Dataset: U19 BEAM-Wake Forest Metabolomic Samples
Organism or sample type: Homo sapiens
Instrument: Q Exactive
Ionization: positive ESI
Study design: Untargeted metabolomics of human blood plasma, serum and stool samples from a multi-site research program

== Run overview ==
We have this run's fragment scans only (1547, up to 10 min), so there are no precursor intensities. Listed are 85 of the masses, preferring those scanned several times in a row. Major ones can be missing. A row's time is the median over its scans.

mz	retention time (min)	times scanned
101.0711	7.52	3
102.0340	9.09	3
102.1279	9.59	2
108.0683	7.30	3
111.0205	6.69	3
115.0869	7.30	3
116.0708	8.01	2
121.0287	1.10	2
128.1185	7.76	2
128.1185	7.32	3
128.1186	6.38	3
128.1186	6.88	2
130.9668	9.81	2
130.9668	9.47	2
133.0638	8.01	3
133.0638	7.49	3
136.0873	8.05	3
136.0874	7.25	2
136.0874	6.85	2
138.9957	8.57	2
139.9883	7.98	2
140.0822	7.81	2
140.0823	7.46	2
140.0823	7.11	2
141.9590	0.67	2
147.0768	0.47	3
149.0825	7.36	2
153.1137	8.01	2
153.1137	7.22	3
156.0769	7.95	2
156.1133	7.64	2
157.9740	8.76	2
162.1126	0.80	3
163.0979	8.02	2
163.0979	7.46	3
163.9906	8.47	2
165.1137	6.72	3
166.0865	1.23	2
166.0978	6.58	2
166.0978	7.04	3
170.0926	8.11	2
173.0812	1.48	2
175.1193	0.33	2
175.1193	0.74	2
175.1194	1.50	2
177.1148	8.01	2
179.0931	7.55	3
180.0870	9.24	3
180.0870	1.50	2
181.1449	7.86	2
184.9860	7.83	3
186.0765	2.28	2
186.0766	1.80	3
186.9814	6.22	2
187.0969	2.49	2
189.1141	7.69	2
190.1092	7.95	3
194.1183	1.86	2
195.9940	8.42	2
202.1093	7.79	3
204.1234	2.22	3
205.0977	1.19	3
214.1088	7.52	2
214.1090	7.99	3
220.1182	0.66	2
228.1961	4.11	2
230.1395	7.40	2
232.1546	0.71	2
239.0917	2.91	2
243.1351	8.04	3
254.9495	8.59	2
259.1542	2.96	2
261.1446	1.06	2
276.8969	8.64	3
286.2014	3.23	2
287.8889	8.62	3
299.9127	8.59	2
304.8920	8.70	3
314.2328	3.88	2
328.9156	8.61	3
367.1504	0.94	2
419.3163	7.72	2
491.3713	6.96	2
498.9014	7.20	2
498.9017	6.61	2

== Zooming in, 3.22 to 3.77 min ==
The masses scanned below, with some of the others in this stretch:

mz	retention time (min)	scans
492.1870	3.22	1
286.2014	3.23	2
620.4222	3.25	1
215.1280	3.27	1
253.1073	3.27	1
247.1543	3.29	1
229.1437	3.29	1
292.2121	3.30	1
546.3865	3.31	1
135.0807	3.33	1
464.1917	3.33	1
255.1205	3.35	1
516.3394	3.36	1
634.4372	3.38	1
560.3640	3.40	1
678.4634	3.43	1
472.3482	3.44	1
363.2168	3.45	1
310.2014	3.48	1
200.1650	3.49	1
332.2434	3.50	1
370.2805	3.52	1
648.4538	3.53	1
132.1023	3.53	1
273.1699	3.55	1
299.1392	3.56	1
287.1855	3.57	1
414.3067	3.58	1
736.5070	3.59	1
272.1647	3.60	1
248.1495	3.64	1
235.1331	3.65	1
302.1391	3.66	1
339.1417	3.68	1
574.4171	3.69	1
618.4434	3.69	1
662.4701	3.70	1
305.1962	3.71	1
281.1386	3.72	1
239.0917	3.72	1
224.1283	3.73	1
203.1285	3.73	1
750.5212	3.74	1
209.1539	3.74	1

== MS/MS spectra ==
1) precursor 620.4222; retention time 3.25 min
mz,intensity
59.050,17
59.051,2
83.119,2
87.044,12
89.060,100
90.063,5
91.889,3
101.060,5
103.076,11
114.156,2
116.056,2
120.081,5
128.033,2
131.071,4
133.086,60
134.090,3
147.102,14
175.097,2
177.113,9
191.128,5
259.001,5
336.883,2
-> Fragments: 147.102 C7H15O3+, 133.086 C6H13O3+, 103.076 C5H11O2+, 89.060 C4H9O2+, 87.044 C4H7O2+, 59.050 C3H7O+. C28H62NO13+; most likely C28H58O13 as [M+NH4]+. No structure assigned. Class: Organooxygen compounds.

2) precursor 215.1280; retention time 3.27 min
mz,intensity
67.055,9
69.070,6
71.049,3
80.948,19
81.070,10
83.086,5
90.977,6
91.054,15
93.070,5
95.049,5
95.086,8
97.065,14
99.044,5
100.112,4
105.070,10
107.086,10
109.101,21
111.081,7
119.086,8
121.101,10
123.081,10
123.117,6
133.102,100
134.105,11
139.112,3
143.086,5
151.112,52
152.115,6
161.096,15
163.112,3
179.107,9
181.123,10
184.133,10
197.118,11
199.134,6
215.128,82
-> Fragments: 161.096 C11H13O+, 151.112 C10H15O+, 133.102 C10H13+, 109.101 C8H13+, 97.065 C6H9O+, 91.054 C7H7+. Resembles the [M+H]+ spectrum of Dodecanedioic acid (O=C(O)CCCCCCCCCCC(=O)O, m/z 231.1591); the precursor differs by -CH4. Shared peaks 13, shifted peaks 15. That gives C11H18O4 ([M+H]+). The link is tentative.

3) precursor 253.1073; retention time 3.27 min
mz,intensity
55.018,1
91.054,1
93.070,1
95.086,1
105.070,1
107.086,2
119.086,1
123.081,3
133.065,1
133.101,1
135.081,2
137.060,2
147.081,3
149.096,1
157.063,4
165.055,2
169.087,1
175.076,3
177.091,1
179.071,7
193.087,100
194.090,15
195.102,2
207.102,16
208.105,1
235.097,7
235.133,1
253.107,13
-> Fragment formulas: 235.097 C13H15O4+, 207.102 C12H15O3+, 193.087 C11H13O3+, 179.071 C10H11O3+. C13H17O5+; most likely C13H16O5 as [M+H]+. No structure assigned.

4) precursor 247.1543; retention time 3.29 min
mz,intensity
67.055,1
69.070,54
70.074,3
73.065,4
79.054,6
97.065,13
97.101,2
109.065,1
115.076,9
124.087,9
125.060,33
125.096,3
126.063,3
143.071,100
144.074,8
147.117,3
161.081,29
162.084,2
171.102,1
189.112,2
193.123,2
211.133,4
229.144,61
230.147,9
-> Assigned product ions: 229.144 C12H21O4+, 143.071 C7H11O3+. C12H23O5+; most likely C12H22O5 as [M+H]+. No structure assigned. Class: Hydroxy acids and derivatives.
Chance of each structure for C12H22O5 [M+H]+:
- CC(C)(CO)COC(=O)CCCCCC(=O)O (in silico) (0.15)
- 7-(5-hydroxypentoxy)-7-oxoheptanoic acid, O=C(O)CCCCCC(=O)OCCCCCO (0.14)
- other (0.71)

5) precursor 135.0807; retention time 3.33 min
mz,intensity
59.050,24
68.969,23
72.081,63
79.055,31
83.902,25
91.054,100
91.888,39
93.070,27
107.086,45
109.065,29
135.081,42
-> Assigned ions: 109.065 C7H9O+, 107.086 C8H11+, 91.054 C7H7+, 79.055 C6H7+. C9H11O+; most likely C9H10O as [M+H]+. No structure assigned.
Chance of each structure for C9H10O [M+H]+:
- Hydrocinnamaldehyde, O=CCCc1ccccc1 (0.28)
- Cinnamic alcohol, OCC=Cc1ccccc1 (0.04)
- 3-cyclohexa-2,4-dien-1-ylprop-2-enal, O=CC=CC1C=CC=CC1 (0.03)
- other (0.65)

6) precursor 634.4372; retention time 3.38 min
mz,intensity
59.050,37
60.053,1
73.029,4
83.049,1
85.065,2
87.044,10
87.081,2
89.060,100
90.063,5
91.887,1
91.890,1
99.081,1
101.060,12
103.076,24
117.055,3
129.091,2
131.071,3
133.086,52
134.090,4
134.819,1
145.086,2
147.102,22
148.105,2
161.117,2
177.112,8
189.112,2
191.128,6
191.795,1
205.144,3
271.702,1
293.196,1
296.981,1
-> Assigned ions: 133.086 C6H13O3+, 103.076 C5H11O2+, 89.060 C4H9O2+, 59.050 C3H7O+. C29H64NO13+; most likely C29H60O13 as [M+NH4]+. No structure assigned. Class: Organooxygen compounds.

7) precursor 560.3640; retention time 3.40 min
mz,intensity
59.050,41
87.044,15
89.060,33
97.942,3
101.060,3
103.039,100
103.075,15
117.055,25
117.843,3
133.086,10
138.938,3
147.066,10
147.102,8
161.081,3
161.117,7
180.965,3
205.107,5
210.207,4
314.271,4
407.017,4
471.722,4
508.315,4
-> Fragment formulas: 117.055 C5H9O3+, 103.039 C4H7O3+, 89.060 C4H9O2+, 59.050 C3H7O+. C25H54NO12+; most likely C25H50O12 as [M+NH4]+. No structure assigned. Class: Carboxylic acids and derivatives.
Chance of each structure for C25H50O12 [M+NH4]+:
- COCCOCCOCCOCCOCCOCCOCCOCCOCCOCC(=O)OC(C)(C)C (0.45)
- CCCCOCCOCCOCCOCCOCCOCCOCCOCCOCCOCC(=O)OC (0.06)
- other (0.49)

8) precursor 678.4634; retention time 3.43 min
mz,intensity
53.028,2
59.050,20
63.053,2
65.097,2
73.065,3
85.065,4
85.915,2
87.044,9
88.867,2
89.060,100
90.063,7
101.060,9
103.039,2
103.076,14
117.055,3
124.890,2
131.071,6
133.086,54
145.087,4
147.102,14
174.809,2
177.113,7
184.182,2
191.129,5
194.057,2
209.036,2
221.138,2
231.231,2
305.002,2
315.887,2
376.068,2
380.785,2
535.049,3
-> Assigned product ions: 133.086 C6H13O3+, 103.076 C5H11O2+, 89.060 C4H9O2+, 59.050 C3H7O+. C31H68NO14+; most likely C31H64O14 as [M+NH4]+. No structure assigned. Class: Organooxygen compounds.

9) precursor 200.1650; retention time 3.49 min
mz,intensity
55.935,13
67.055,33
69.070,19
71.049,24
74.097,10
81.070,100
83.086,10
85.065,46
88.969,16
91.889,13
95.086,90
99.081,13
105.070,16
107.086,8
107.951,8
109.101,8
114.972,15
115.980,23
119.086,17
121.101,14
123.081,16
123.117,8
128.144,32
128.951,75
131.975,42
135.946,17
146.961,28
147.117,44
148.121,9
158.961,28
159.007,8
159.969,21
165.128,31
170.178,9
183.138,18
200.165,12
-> Fragment formulas: 165.128 C11H17O+, 147.117 C11H15+, 95.086 C7H11+, 85.065 C5H9O+, 81.070 C6H9+, 67.055 C5H7+. Ion formula C11H22NO2+; adduct and structure open.

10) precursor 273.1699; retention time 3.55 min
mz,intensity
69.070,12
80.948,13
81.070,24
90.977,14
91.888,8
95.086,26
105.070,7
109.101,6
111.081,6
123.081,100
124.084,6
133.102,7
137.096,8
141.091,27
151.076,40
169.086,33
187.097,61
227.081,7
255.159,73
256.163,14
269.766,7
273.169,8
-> Fragments: 255.159 C14H23O4+, 187.097 C9H15O4+, 123.081 C8H11O+. Ion formula C14H25O5+; adduct and structure open.

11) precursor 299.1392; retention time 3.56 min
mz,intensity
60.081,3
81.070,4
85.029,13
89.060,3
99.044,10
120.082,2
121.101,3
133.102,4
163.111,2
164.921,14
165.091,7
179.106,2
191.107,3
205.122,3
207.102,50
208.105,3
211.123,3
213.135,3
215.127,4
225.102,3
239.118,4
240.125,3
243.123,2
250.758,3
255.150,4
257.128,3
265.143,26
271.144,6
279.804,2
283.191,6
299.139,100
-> Fragment formulas: 207.102 C12H15O3+, 99.044 C5H7O2+, 85.029 C4H5O2+. Ion formula C17H19N2O3+; adduct and structure open.

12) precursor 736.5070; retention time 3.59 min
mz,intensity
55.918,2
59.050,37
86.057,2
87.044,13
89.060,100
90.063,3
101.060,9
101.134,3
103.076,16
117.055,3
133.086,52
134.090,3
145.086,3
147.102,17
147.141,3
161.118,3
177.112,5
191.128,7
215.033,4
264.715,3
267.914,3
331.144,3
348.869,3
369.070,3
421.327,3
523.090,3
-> Low-mass fragments fit 147.102 C7H15O3+, 133.086 C6H13O3+, 103.076 C5H11O2+, 89.060 C4H9O2+, 59.050 C3H7O+. Commonly read as 133.086 (polyethylene glycol unit), 89.060 (polyethylene glycol unit), though other structures fit.

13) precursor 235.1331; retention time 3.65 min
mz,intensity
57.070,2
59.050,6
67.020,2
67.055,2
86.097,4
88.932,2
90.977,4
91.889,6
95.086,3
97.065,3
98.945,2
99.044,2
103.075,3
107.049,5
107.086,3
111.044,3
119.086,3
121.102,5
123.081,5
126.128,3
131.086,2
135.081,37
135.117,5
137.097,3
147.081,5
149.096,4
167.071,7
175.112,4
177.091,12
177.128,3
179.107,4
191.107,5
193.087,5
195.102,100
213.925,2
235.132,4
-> Assigned product ions: 195.102 C11H15O3+, 177.091 C11H13O2+, 135.081 C9H11O+. Ion formula C14H19O3+; adduct and structure open.

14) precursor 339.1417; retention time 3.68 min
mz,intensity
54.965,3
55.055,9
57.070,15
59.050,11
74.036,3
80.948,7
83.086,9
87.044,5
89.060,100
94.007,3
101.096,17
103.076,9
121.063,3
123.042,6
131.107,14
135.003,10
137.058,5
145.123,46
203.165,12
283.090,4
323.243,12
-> Tentative composition C15H24NaO7+. This ion alone may not settle the call.

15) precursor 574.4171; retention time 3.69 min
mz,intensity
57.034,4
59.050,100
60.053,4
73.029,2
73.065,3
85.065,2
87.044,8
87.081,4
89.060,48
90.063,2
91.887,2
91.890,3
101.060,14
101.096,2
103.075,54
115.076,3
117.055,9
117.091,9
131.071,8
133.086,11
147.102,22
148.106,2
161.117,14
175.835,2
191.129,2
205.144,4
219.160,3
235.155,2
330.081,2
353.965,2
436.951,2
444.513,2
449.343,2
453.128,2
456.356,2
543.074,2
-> C27H60NO11+; most likely C27H56O11 as [M+NH4]+. No structure assigned. Class: Organooxygen compounds.

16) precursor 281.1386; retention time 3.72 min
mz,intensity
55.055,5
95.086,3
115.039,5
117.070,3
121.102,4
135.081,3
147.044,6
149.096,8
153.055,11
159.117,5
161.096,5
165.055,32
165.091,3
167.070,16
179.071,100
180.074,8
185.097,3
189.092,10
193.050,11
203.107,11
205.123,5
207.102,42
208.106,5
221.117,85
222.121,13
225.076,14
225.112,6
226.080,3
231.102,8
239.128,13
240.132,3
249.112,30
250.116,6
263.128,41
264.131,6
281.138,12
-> Fragments: 221.117 C13H17O3+, 207.102 C12H15O3+, 179.071 C10H11O3+. Ion formula C15H21O5+; adduct and structure open.

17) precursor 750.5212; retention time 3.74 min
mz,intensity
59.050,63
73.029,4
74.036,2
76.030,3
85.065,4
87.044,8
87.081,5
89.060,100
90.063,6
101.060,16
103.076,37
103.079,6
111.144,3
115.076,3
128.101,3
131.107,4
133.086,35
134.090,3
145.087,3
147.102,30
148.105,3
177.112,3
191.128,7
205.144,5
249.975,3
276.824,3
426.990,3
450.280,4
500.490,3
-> Low-mass fragments fit 147.102 C7H15O3+, 133.086 C6H13O3+, 103.076 C5H11O2+, 89.060 C4H9O2+, 59.050 C3H7O+. Commonly read as 133.086 (polyethylene glycol unit), 89.060 (polyethylene glycol unit), though other structures fit.

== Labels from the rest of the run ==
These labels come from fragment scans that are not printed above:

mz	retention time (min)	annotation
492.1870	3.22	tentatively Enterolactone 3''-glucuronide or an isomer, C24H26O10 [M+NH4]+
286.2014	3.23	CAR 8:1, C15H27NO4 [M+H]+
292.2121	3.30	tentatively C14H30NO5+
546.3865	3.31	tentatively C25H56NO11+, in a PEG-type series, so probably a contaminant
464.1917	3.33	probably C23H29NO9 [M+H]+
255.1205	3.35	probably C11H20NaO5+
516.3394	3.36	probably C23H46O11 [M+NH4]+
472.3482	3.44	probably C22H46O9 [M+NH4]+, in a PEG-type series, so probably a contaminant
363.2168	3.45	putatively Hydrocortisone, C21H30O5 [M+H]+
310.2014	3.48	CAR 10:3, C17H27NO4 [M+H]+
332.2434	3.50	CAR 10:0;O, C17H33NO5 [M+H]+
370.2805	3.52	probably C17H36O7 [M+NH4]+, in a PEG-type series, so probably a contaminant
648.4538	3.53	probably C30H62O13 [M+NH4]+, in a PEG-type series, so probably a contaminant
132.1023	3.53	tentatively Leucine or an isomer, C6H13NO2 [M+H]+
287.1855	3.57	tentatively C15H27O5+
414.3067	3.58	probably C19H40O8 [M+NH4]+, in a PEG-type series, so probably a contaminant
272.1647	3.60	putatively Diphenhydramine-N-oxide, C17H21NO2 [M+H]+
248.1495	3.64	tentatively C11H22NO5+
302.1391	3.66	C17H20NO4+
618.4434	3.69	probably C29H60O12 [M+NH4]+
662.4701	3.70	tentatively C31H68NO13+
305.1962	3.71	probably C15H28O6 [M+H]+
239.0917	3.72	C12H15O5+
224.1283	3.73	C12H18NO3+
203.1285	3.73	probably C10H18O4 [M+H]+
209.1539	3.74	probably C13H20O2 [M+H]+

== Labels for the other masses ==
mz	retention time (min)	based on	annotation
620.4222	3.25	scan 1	probably C28H58O13 [M+NH4]+, in a PEG-type series, so probably a contaminant
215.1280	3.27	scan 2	probably C11H18O4 [M+H]+
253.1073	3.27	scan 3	probably C13H16O5 [M+H]+
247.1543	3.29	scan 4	probably C12H22O5 [M+H]+
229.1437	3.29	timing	probably [M+H-H2O]+ of the molecule that gives 247.1543 (C12H22O5)
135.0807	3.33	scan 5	probably C9H10O [M+H]+
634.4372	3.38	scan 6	probably C29H60O13 [M+NH4]+, in a PEG-type series, so probably a contaminant
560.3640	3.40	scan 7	probably C25H50O12 [M+NH4]+
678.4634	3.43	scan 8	probably C31H64O14 [M+NH4]+, in a PEG-type series, so probably a contaminant
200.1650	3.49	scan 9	C11H22NO2+
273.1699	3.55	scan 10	C14H25O5+
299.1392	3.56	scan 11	C17H19N2O3+
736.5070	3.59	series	probably a PEG-type polymer or detergent, one of a series with steps of C2H4O
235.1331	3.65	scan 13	C14H19O3+
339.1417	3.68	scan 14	tentatively C15H24NaO7+
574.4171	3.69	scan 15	probably C27H56O11 [M+NH4]+
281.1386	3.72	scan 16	C15H21O5+
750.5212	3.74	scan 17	not assigned

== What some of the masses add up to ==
- At 3.29 min, 2 masses probably come from one molecule, C12H22O5: 247.1543 [M+H]+ and 229.1437 [M+H-H2O]+.